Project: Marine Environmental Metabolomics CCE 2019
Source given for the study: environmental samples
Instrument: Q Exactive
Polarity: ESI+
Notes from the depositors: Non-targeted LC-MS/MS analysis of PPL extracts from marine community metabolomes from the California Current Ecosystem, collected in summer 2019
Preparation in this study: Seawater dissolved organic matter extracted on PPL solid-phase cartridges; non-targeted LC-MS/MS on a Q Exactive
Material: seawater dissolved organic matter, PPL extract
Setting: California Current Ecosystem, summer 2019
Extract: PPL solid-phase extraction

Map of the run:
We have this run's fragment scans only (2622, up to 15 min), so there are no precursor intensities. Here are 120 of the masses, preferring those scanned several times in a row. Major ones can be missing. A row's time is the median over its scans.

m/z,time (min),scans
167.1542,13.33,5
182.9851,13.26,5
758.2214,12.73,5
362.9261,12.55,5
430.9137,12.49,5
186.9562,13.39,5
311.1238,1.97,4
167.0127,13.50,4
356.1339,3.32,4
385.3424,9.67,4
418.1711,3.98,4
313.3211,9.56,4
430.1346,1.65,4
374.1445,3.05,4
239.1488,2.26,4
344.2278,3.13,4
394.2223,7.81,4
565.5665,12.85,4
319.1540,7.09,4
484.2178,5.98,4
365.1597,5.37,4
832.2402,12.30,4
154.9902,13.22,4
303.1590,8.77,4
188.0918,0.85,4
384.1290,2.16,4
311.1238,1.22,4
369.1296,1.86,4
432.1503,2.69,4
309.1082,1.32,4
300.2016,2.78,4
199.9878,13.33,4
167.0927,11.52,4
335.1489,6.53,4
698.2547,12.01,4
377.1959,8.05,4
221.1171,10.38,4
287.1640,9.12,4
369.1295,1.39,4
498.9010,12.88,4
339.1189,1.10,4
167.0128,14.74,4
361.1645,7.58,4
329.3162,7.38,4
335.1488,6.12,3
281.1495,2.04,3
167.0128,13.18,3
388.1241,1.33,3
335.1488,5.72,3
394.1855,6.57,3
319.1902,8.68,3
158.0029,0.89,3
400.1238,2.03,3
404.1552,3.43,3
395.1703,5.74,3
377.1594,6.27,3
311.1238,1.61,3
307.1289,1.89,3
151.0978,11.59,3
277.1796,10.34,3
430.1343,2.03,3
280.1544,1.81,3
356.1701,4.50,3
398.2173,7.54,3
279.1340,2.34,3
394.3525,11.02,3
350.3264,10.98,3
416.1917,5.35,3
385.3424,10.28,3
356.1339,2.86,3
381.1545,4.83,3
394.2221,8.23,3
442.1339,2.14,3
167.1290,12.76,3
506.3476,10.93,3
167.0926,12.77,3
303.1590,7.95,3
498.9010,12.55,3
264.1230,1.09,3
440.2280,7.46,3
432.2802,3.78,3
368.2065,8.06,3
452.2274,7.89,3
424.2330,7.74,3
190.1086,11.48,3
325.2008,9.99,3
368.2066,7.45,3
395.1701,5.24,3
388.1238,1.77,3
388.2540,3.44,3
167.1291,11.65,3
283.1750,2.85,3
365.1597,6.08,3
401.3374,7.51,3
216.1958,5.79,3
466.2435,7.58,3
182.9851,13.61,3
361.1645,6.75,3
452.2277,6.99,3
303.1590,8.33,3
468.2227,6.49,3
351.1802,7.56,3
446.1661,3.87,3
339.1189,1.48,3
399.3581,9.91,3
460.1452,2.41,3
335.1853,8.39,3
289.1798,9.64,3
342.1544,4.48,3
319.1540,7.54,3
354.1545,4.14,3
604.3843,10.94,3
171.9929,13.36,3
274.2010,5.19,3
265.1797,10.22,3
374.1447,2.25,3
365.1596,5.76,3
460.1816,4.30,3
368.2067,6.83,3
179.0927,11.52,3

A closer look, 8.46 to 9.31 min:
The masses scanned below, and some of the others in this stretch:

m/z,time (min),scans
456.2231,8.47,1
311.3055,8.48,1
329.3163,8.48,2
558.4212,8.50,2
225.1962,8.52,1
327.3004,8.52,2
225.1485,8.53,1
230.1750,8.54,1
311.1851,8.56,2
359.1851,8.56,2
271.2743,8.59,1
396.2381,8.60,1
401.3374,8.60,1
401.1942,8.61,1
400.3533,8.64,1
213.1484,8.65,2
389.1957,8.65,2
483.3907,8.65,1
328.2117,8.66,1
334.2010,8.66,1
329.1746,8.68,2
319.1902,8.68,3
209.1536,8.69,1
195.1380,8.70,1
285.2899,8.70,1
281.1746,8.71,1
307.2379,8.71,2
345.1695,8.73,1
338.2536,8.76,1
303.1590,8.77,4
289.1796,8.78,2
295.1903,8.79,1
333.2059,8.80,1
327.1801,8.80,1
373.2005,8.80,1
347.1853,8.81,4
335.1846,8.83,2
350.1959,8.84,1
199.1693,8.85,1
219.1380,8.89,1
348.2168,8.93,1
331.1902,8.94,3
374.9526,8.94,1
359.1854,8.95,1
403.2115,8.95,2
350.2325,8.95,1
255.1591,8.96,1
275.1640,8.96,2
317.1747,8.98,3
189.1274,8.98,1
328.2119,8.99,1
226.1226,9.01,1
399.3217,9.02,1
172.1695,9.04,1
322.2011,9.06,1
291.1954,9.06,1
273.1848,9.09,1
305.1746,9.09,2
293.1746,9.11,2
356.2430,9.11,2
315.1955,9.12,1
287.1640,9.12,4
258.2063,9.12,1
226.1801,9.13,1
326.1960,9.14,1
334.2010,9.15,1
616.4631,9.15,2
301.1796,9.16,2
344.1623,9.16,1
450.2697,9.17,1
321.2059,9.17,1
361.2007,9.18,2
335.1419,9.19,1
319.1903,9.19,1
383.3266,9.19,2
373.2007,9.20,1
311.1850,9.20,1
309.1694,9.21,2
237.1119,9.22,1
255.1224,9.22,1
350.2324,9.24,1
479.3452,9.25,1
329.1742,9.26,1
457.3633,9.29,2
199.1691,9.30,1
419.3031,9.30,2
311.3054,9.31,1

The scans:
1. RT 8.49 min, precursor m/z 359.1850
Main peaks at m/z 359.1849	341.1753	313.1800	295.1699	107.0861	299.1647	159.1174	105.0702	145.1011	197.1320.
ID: Ion formula C21H27O5+; adduct and structure open.
Annotated peaks: 105.0702 = C8H9+ | 107.0861 = C8H11+ | 145.1011 = C11H13+ | 159.1174 = C12H15+ | 295.1699 = C20H23O2+ | 299.1647 = C19H23O3+ | 313.1800 = C20H25O3+ | 341.1753 = C21H25O4+ | 359.1849 = C21H27O5+ (precursor)

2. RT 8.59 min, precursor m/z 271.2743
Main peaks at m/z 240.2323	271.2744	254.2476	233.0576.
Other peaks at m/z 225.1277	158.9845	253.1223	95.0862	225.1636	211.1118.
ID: Losses from the precursor: NH3 to 254.2476, CH5N to 240.2323. Ranked ion formulas (unconfirmed): C16H35N2O+ 0.74. Top candidate: [M+H]+ of C16H34N2O. Under C16H35N2O+: peaks explained: 240.2323 C15H30NO+, 95.0862 C7H11+. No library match.

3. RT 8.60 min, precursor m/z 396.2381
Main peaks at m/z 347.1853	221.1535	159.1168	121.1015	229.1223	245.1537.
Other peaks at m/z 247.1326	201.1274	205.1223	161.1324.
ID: Likely formula C21H30O6 ([M+NH4]+, ion C21H34NO6+).

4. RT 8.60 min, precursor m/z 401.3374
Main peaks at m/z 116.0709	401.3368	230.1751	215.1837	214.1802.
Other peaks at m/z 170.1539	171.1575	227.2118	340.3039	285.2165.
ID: Fragments with one fitting formula: 116.0709 C5H10NO2+. Ranked ion formulas (unconfirmed): C22H45N2O4+ 0.18. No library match.

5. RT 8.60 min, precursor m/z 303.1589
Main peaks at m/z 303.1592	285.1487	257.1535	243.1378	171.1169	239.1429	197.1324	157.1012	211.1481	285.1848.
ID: Ion formula C18H23O4+; adduct and structure open.
Annotated peaks: 157.1012 = C12H13+ | 171.1169 = C13H15+ | 197.1324 = C15H17+ | 211.1481 = C16H19+ | 239.1429 = C17H19O+ | 243.1378 = C16H19O2+ | 257.1535 = C17H21O2+ | 285.1487 = C18H21O3+ | 303.1592 = C18H23O4+ (precursor)

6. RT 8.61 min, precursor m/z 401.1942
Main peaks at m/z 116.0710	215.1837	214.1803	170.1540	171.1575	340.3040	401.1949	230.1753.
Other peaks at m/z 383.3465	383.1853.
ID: Elutes with scan 3, and the two masses fit one molecule, C21H30O6, as [M+NH4]+ there and [M+Na]+ here. From this scan alone: Fragments with one fitting formula: 170.1540 C10H20NO+, 116.0710 C5H10NO2+. Formula: undetermined. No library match.

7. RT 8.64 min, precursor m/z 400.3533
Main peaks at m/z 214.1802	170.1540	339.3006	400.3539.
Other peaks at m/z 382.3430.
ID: Likely formula C22H45N3O3 ([M+H]+, ion C22H46N3O3+).
Annotated peaks: 170.1540 = C10H20NO+ | 214.1802 = C12H24NO2+ | 400.3539 = C22H46N3O3+ (precursor)
Ranked candidates for C22H45N3O3 [M+H]+: CCCCCCCC(=O)NCCN(CCO)CCNC(=O)CCCCCCC 21% | CCCCCCCC(=O)NCCNCCN(CCO)C(=O)CCCCCCC (in silico) 3% | other 76%

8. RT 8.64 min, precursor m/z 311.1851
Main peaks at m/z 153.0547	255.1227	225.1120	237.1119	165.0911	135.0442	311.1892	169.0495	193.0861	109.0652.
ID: Likely formula C17H26O5 ([M+H]+, ion C17H27O5+).
Annotated peaks: 109.0652 = C7H9O+ | 135.0442 = C8H7O2+ | 153.0547 = C8H9O3+ | 165.0911 = C10H13O2+ | 169.0495 = C8H9O4+ | 193.0861 = C11H13O3+ | 225.1120 = C12H17O4+ | 237.1119 = C13H17O4+ | 255.1227 = C13H19O5+ | 311.1892 = C17H27O5+ (precursor)

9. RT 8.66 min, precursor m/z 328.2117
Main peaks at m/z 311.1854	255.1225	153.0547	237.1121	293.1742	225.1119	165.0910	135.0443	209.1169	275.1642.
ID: Likely formula C17H26O5 ([M+NH4]+, ion C17H30NO5+).
Annotated peaks: 135.0443 = C8H7O2+ | 153.0547 = C8H9O3+ | 165.0910 = C10H13O2+ | 209.1169 = C12H17O3+ | 225.1119 = C12H17O4+ | 255.1225 = C13H19O5+ | 275.1642 = C17H23O3+ | 311.1854 = C17H27O5+

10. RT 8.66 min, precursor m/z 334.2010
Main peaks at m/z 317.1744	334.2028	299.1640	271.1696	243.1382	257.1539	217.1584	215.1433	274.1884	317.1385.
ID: Likely formula C19H24O4 ([M+NH4]+, ion C19H28NO4+).

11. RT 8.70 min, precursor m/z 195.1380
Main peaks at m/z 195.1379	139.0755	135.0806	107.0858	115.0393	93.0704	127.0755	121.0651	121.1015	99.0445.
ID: Ion formula C12H19O2+; adduct and structure open.
Annotated peaks: 93.0704 = C7H9+ | 99.0445 = C5H7O2+ | 107.0858 = C8H11+ | 121.0651 = C8H9O+ | 121.1015 = C9H13+ | 127.0755 = C7H11O2+ | 135.0806 = C9H11O+ | 139.0755 = C8H11O2+ | 195.1379 = C12H19O2+ (precursor)

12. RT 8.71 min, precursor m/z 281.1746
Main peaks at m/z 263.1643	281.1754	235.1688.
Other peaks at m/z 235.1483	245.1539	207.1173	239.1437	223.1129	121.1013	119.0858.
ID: Likely formula C16H24O4 ([M+H]+, ion C16H25O4+).
Annotated peaks: 245.1539 = C16H21O2+ | 263.1643 = C16H23O3+ | 281.1754 = C16H25O4+ (precursor)

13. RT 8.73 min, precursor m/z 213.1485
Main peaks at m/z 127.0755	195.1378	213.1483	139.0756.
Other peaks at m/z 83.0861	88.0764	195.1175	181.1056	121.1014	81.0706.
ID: Ion formula C12H21O3+; adduct and structure open.
Annotated peaks: 81.0706 = C6H9+ | 83.0861 = C6H11+ | 121.1014 = C9H13+ | 127.0755 = C7H11O2+ | 139.0756 = C8H11O2+ | 195.1378 = C12H19O2+ | 213.1483 = C12H21O3+ (precursor)

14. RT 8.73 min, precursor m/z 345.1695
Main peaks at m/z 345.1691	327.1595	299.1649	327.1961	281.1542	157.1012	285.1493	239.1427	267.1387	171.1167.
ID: Ion formula C20H25O5+; adduct and structure open.
Annotated peaks: 157.1012 = C12H13+ | 171.1167 = C13H15+ | 267.1387 = C18H19O2+ | 281.1542 = C19H21O2+ | 285.1493 = C18H21O3+ | 299.1649 = C19H23O3+ | 327.1595 = C20H23O4+ | 345.1691 = C20H25O5+ (precursor)

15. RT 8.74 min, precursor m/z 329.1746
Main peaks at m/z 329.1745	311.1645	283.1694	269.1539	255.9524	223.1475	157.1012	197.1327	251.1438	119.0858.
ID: Ion formula C20H25O4+; adduct and structure open.
Annotated peaks: 119.0858 = C9H11+ | 157.1012 = C12H13+ | 197.1327 = C15H17+ | 251.1438 = C18H19O+ | 269.1539 = C18H21O2+ | 283.1694 = C19H23O2+ | 311.1645 = C20H23O3+ | 329.1745 = C20H25O4+ (precursor)

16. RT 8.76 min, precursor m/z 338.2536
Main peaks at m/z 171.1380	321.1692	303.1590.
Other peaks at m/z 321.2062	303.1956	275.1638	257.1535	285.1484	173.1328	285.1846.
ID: Likely formula C16H32O6 ([M+NH4]+, ion C16H36NO6+). Class: Fatty Acyls.
Annotated peaks: 171.1380 = C10H19O2+
Ranked candidates for C16H32O6 [M+NH4]+: 2-[2-[2-(2-hydroxyethoxy)ethoxy]ethoxy]ethyl octanoate, CCCCCCCC(=O)OCCOCCOCCOCCO 27% | other 73%

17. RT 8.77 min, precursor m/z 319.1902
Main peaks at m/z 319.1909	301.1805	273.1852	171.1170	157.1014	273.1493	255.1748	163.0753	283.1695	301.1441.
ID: Ion formula C19H27O4+; adduct and structure open.
Annotated peaks: 157.1014 = C12H13+ | 163.0753 = C10H11O2+ | 171.1170 = C13H15+ | 255.1748 = C18H23O+ | 273.1493 = C17H21O3+ | 273.1852 = C18H25O2+ | 283.1695 = C19H23O2+ | 301.1805 = C19H25O3+ | 319.1909 = C19H27O4+ (precursor)

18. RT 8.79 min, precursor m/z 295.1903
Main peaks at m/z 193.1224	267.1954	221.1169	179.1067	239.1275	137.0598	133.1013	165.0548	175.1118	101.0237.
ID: Ion formula C17H27O4+; adduct and structure open.
Annotated peaks: 101.0237 = C4H5O3+ | 133.1013 = C10H13+ | 137.0598 = C8H9O2+ | 165.0548 = C9H9O3+ | 175.1118 = C12H15O+ | 179.1067 = C11H15O2+ | 193.1224 = C12H17O2+ | 267.1954 = C16H27O3+

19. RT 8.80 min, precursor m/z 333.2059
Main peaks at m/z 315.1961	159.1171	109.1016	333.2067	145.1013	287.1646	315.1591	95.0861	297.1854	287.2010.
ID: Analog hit: 7-hydroxy-10-(hydroxymethyl)-4,8,11,15-tetramethylbicyclo[11.2.0]pentadeca-4,8,14-trien-6-one | CC1=CC(=O)C(O)C(C)=CC(CO)C(C)CC2C=C(C)C2CC1 | [M+H-H2O]+ | delta +31.9898 | +O2. That gives C20H29O4+. The formula is firmer than the structure.
Annotated peaks: 95.0861 = C7H11+ | 109.1016 = C8H13+ | 145.1013 = C11H13+ | 159.1171 = C12H15+ | 287.2010 = C19H27O2+ | 297.1854 = C20H25O2+ | 315.1961 = C20H27O3+ | 333.2067 = C20H29O4+ (precursor)

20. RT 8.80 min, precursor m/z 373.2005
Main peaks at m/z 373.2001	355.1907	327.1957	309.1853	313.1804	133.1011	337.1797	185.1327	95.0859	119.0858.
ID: Ion formula C22H29O5+; adduct and structure open.
Annotated peaks: 95.0859 = C7H11+ | 119.0858 = C9H11+ | 133.1011 = C10H13+ | 185.1327 = C14H17+ | 309.1853 = C21H25O2+ | 313.1804 = C20H25O3+ | 327.1957 = C21H27O3+ | 355.1907 = C22H27O4+ | 373.2001 = C22H29O5+ (precursor)

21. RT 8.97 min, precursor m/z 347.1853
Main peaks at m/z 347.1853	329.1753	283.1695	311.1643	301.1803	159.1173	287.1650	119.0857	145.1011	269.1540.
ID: Ion formula C20H27O5+; adduct and structure open.
Annotated peaks: 119.0857 = C9H11+ | 145.1011 = C11H13+ | 159.1173 = C12H15+ | 269.1540 = C18H21O2+ | 283.1695 = C19H23O2+ | 287.1650 = C18H23O3+ | 301.1803 = C19H25O3+ | 311.1643 = C20H23O3+ | 329.1753 = C20H25O4+ | 347.1853 = C20H27O5+ (precursor)

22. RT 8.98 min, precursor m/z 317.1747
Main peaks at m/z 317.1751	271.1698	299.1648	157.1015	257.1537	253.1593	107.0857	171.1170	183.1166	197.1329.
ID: Likely formula C19H24O4 ([M+H]+, ion C19H25O4+).
Annotated peaks: 107.0857 = C8H11+ | 157.1015 = C12H13+ | 171.1170 = C13H15+ | 183.1166 = C14H15+ | 197.1329 = C15H17+ | 253.1593 = C18H21O+ | 257.1537 = C17H21O2+ | 271.1698 = C18H23O2+ | 299.1648 = C19H23O3+ | 317.1751 = C19H25O4+ (precursor)

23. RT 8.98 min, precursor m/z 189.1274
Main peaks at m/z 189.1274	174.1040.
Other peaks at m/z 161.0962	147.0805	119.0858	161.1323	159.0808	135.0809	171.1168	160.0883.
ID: Ion formula C13H17O+; adduct and structure open.
Annotated peaks: 119.0858 = C9H11+ | 135.0809 = C9H11O+ | 147.0805 = C10H11O+ | 159.0808 = C11H11O+ | 160.0883 = C11H12O+• | 161.0962 = C11H13O+ | 161.1323 = C12H17+ | 171.1168 = C13H15+ | 174.1040 = C12H14O+• | 189.1274 = C13H17O+ (precursor)

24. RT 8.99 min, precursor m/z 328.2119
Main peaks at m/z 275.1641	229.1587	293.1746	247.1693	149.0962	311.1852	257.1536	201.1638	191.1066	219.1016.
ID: Likely formula C17H26O5 ([M+NH4]+, ion C17H30NO5+).
Annotated peaks: 149.0962 = C10H13O+ | 201.1638 = C15H21+ | 229.1587 = C16H21O+ | 247.1693 = C16H23O2+ | 257.1536 = C17H21O2+ | 275.1641 = C17H23O3+

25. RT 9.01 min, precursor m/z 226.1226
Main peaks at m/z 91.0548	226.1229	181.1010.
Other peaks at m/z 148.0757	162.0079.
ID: Ion formula C15H16NO+; adduct and structure open.
Annotated peaks: 91.0548 = C7H7+ | 148.0757 = C9H10NO+ | 181.1010 = C14H13+ | 226.1229 = C15H16NO+ (precursor)

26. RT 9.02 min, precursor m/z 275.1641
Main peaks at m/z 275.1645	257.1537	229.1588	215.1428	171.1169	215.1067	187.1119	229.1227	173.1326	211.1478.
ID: Comes out with scan 24, and together they fit one molecule, C17H26O5, as [M+NH4]+ there and [M+H-2H2O]+ here. That would make the ion C17H23O3+.
Annotated peaks: 171.1169 = C13H15+ | 173.1326 = C13H17+ | 187.1119 = C13H15O+ | 215.1067 = C14H15O2+ | 215.1428 = C15H19O+ | 229.1227 = C15H17O2+ | 229.1588 = C16H21O+ | 257.1537 = C17H21O2+ | 275.1645 = C17H23O3+ (precursor)

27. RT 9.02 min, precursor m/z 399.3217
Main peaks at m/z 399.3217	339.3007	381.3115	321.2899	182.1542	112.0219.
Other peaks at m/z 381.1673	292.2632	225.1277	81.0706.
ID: Ion formula probably C22H43N2O4+.
Annotated peaks: 81.0706 = C6H9+ | 182.1542 = C11H20NO+ | 339.3007 = C20H39N2O2+ | 381.3115 = C22H41N2O3+ | 399.3217 = C22H43N2O4+ (precursor)

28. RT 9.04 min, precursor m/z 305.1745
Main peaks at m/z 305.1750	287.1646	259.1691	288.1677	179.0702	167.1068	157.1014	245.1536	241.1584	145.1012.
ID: Ion formula C18H25O4+; adduct and structure open.
Annotated peaks: 145.1012 = C11H13+ | 157.1014 = C12H13+ | 167.1068 = C10H15O2+ | 179.0702 = C10H11O3+ | 245.1536 = C16H21O2+ | 259.1691 = C17H23O2+ | 287.1646 = C18H23O3+ | 305.1750 = C18H25O4+ (precursor)

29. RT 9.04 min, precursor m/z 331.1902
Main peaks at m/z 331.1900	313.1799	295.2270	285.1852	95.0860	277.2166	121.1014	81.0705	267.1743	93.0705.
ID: Ion formula C20H27O4+; adduct and structure open.
Annotated peaks: 81.0705 = C6H9+ | 93.0705 = C7H9+ | 95.0860 = C7H11+ | 121.1014 = C9H13+ | 267.1743 = C19H23O+ | 285.1852 = C19H25O2+ | 313.1799 = C20H25O3+ | 331.1900 = C20H27O4+ (precursor)

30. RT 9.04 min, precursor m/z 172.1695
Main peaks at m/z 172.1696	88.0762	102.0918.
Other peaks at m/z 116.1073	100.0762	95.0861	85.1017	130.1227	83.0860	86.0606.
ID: Likely formula C10H21NO ([M+H]+, ion C10H22NO+).
Annotated peaks: 88.0762 = C4H10NO+ | 100.0762 = C5H10NO+ | 102.0918 = C5H12NO+ | 116.1073 = C6H14NO+ | 172.1696 = C10H22NO+ (precursor)
Ranked candidates for C10H21NO [M+H]+: Decanamide, CCCCCCCCCC(N)=O 20% | other 80%

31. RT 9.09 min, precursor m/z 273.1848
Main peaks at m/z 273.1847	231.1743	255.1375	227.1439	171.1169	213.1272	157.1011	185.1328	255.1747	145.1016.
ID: Ion formula C18H25O2+; adduct and structure open.
Annotated peaks: 145.1016 = C11H13+ | 157.1011 = C12H13+ | 171.1169 = C13H15+ | 185.1328 = C14H17+ | 213.1272 = C15H17O+ | 227.1439 = C16H19O+ | 231.1743 = C16H23O+ | 255.1747 = C18H23O+ | 273.1847 = C18H25O2+ (precursor)

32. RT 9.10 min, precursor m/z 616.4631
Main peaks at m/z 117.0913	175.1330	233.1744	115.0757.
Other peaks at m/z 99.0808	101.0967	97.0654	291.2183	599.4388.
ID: PPG (10), CC(O)COC(C)COC(C)COC(C)COC(C)COC(C)COC(C)COC(C)COC(C)COC(C)CO or a close isomer (C30H62O11, [M+NH4]+).
Annotated peaks: 99.0808 = C6H11O+ | 115.0757 = C6H11O2+ | 117.0913 = C6H13O2+ | 175.1330 = C9H19O3+
Ranked candidates for C30H62O11 [M+NH4]+: PPG (10), CC(O)COC(C)COC(C)COC(C)COC(C)COC(C)COC(C)COC(C)COC(C)COC(C)CO 48% | CC(O)COC(C)COC(C)COC(C)COC(C)COCC(C)OCC(C)OCC(C)OCC(C)OCC(C)O 10% | other 42%

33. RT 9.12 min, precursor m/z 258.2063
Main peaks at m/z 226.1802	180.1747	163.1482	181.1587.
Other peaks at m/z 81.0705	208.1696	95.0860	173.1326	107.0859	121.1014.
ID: Likely formula C14H27NO3 ([M+H]+, ion C14H28NO3+).
Annotated peaks: 81.0705 = C6H9+ | 95.0860 = C7H11+ | 107.0859 = C8H11+ | 121.1014 = C9H13+ | 163.1482 = C12H19+ | 173.1326 = C13H17+ | 180.1747 = C12H22N+ | 181.1587 = C12H21O+ | 208.1696 = C13H22NO+ | 226.1802 = C13H24NO2+
Ranked candidates for C14H27NO3 [M+H]+: COC(=O)CCCCCCCCCCCC(N)=O (in silico) 9% | 14-amino-14-oxotetradecanoic acid, NC(=O)CCCCCCCCCCCCC(=O)O (in silico) 3% | other 88%

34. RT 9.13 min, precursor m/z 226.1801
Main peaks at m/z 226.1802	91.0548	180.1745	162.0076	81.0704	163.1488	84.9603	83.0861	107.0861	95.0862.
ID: Ion formula C13H24NO2+; adduct and structure open.
Annotated peaks: 81.0704 = C6H9+ | 83.0861 = C6H11+ | 91.0548 = C7H7+ | 95.0862 = C7H11+ | 107.0861 = C8H11+ | 163.1488 = C12H19+ | 180.1745 = C12H22N+ | 226.1802 = C13H24NO2+ (precursor)
Ranked candidates: 13-amino-13-oxotridecanoic acid, NC(=O)CCCCCCCCCCCC(=O)O as [M+H-H2O]+ (in silico) 7% | 12-cyanododecanoic acid, N#CCCCCCCCCCCCC(=O)O as [M+H]+ 4% | other 89%

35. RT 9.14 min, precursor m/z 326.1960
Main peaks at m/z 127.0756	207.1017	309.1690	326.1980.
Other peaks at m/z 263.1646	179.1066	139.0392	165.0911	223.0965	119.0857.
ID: Likely formula C17H24O5 ([M+NH4]+, ion C17H28NO5+).
Annotated peaks: 127.0756 = C7H11O2+ | 139.0392 = C7H7O3+ | 165.0911 = C10H13O2+ | 179.1066 = C11H15O2+ | 207.1017 = C12H15O3+ | 223.0965 = C12H15O4+ | 263.1646 = C16H23O3+ | 326.1980 = C17H28NO5+ (precursor)

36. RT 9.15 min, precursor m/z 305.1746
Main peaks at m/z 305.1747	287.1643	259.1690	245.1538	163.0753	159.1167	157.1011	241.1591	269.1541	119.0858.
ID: Ion formula C18H25O4+; adduct and structure open.
Annotated peaks: 119.0858 = C9H11+ | 157.1011 = C12H13+ | 159.1167 = C12H15+ | 163.0753 = C10H11O2+ | 241.1591 = C17H21O+ | 245.1538 = C16H21O2+ | 269.1541 = C18H21O2+ | 287.1643 = C18H23O3+ | 305.1747 = C18H25O4+ (precursor)

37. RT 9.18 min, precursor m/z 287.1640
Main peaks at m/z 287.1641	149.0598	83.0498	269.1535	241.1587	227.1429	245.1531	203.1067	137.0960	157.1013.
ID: Ion formula C18H23O3+; adduct and structure open.
Annotated peaks: 83.0498 = C5H7O+ | 137.0960 = C9H13O+ | 149.0598 = C9H9O2+ | 157.1013 = C12H13+ | 203.1067 = C13H15O2+ | 227.1429 = C16H19O+ | 241.1587 = C17H21O+ | 269.1535 = C18H21O2+ | 287.1641 = C18H23O3+ (precursor)

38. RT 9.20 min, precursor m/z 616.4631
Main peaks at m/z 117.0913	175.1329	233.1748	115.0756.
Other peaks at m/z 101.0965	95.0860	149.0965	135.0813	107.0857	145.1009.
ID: PPG (10), CC(O)COC(C)COC(C)COC(C)COC(C)COC(C)COC(C)COC(C)COC(C)COC(C)CO or a close isomer (C30H62O11, [M+NH4]+). Class: Organooxygen compounds.
Annotated peaks: 95.0860 = C7H11+ | 101.0965 = C6H13O+ | 107.0857 = C8H11+ | 115.0756 = C6H11O2+ | 117.0913 = C6H13O2+ | 135.0813 = C9H11O+ | 145.1009 = C11H13+ | 149.0965 = C10H13O+ | 175.1329 = C9H19O3+ | 233.1748 = C12H25O4+
Ranked candidates for C30H62O11 [M+NH4]+: PPG (10), CC(O)COC(C)COC(C)COC(C)COC(C)COC(C)COC(C)COC(C)COC(C)COC(C)CO 46% | CC(O)COC(C)COC(C)COC(C)COC(C)COCC(C)OCC(C)OCC(C)OCC(C)OCC(C)O 10% | other 44%

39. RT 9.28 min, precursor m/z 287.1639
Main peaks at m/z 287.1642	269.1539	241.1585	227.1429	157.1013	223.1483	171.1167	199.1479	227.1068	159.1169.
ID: Ion formula C18H23O3+; adduct and structure open.
Annotated peaks: 157.1013 = C12H13+ | 159.1169 = C12H15+ | 171.1167 = C13H15+ | 199.1479 = C15H19+ | 223.1483 = C17H19+ | 227.1068 = C15H15O2+ | 227.1429 = C16H19O+ | 241.1585 = C17H21O+ | 269.1539 = C18H21O2+ | 287.1642 = C18H23O3+ (precursor)

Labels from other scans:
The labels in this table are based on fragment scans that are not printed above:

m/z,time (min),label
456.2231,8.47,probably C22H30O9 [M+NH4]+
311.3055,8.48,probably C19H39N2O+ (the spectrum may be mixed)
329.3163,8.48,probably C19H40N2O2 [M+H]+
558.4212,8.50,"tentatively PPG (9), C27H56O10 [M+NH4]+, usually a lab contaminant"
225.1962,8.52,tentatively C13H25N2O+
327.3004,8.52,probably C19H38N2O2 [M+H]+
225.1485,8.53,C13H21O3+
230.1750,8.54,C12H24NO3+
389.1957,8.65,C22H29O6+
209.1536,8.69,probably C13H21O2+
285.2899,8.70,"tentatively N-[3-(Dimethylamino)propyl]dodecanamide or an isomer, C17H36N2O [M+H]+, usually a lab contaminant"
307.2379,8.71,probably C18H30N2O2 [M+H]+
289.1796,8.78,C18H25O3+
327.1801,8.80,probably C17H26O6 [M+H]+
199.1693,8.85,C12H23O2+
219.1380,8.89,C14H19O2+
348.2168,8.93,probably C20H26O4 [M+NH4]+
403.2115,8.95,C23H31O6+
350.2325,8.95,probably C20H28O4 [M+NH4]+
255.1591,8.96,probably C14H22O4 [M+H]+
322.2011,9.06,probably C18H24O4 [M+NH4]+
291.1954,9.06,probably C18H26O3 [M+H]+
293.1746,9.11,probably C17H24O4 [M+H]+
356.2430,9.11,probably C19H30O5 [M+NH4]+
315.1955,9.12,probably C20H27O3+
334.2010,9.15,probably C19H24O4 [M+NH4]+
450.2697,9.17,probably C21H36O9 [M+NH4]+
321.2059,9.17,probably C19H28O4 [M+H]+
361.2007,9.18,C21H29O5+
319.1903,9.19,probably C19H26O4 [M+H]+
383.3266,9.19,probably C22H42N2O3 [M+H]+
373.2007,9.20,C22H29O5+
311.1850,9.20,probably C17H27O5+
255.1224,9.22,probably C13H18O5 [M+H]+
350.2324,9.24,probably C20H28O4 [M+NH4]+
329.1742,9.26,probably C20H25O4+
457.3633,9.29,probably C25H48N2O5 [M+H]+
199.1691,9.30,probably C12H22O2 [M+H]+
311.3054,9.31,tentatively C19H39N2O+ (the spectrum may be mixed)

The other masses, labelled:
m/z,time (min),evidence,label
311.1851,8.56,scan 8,probably C17H26O5 [M+H]+
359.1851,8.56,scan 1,C21H27O5+
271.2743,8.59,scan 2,no label
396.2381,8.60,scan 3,probably C21H30O6 [M+NH4]+
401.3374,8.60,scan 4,no label
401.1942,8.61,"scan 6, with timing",probably [M+Na]+ of the molecule that gives 396.2381 (C21H30O6)
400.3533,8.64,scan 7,probably C22H45N3O3 [M+H]+
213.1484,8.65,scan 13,C12H21O3+
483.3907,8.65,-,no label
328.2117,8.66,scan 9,probably C17H26O5 [M+NH4]+
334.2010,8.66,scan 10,probably C19H24O4 [M+NH4]+
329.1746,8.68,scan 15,C20H25O4+
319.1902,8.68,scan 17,C19H27O4+
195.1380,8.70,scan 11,C12H19O2+
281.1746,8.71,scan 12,probably C16H24O4 [M+H]+
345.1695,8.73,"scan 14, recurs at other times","C20H25O5+ (perhaps background, or a peak's tail)"
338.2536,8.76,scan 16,probably C16H32O6 [M+NH4]+
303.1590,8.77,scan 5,C18H23O4+
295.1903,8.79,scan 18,C17H27O4+
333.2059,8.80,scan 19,C20H29O4+
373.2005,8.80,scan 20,C22H29O5+
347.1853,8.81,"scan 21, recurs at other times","C20H27O5+ (perhaps background, or a peak's tail)"
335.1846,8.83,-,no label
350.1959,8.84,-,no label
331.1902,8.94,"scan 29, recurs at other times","C20H27O4+ (perhaps background, or a peak's tail)"
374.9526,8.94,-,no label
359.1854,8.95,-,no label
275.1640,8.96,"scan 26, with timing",probably [M+H-2H2O]+ of the molecule that gives 328.2119 (C17H26O5)
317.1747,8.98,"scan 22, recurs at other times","probably C19H24O4 [M+H]+ (perhaps background, or a peak's tail)"
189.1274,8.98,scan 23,C13H17O+
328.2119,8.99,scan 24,probably C17H26O5 [M+NH4]+
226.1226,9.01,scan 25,C15H16NO+
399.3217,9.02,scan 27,tentatively C22H43N2O4+
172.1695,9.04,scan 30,probably C10H21NO [M+H]+
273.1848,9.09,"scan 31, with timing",probably [M+H-H2O]+ of the molecule that gives 291.1954 (C18H26O3)
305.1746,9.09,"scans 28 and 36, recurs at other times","C18H25O4+ (perhaps background, or a peak's tail)"
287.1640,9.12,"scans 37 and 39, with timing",probably [M+H-H2O]+ of the molecule that gives 322.2011 (C18H24O4)
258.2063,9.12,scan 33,probably C14H27NO3 [M+H]+
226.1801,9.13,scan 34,C13H24NO2+
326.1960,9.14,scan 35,probably C17H24O5 [M+NH4]+
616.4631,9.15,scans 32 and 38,"PPG (10) or an isomer, C30H62O11 [M+NH4]+, usually a lab contaminant"
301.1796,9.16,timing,probably [M+H-H2O]+ of the molecule that gives 319.1903 (C19H26O4)
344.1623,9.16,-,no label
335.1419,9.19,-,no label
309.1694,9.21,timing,probably [M+H]+ of the molecule that gives 326.1960 (C17H24O5)
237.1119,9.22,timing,probably [M+H-H2O]+ of the molecule that gives 255.1224 (C13H18O5)
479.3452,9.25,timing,probably [M+Na]+ of the molecule that gives 457.3633 (C25H48N2O5)
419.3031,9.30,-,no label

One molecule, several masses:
- At 8.60 min, 2 masses probably come from one molecule, C21H30O6: 396.2381 [M+NH4]+ and 401.1942 [M+Na]+.
- At 8.99 min, 2 masses probably come from one molecule, C17H26O5: 328.2119 [M+NH4]+ and 275.1640 [M+H-2H2O]+.
- At 9.06 min, 2 masses probably come from one molecule, C18H24O4: 322.2011 [M+NH4]+ and 287.1640 [M+H-H2O]+.
- At 9.06 min, 2 masses probably come from one molecule, C18H26O3: 291.1954 [M+H]+ and 273.1848 [M+H-H2O]+.
- At 9.14 min, 2 masses probably come from one molecule, C17H24O5: 326.1960 [M+NH4]+ and 309.1694 [M+H]+.
- At 9.19 min, 2 masses probably come from one molecule, C19H26O4: 319.1903 [M+H]+ and 301.1796 [M+H-H2O]+.
- At 9.22 min, 2 masses probably come from one molecule, C13H18O5: 255.1224 [M+H]+ and 237.1119 [M+H-H2O]+.
- At 9.29 min, 2 masses probably come from one molecule, C25H48N2O5: 457.3633 [M+H]+ and 479.3452 [M+Na]+.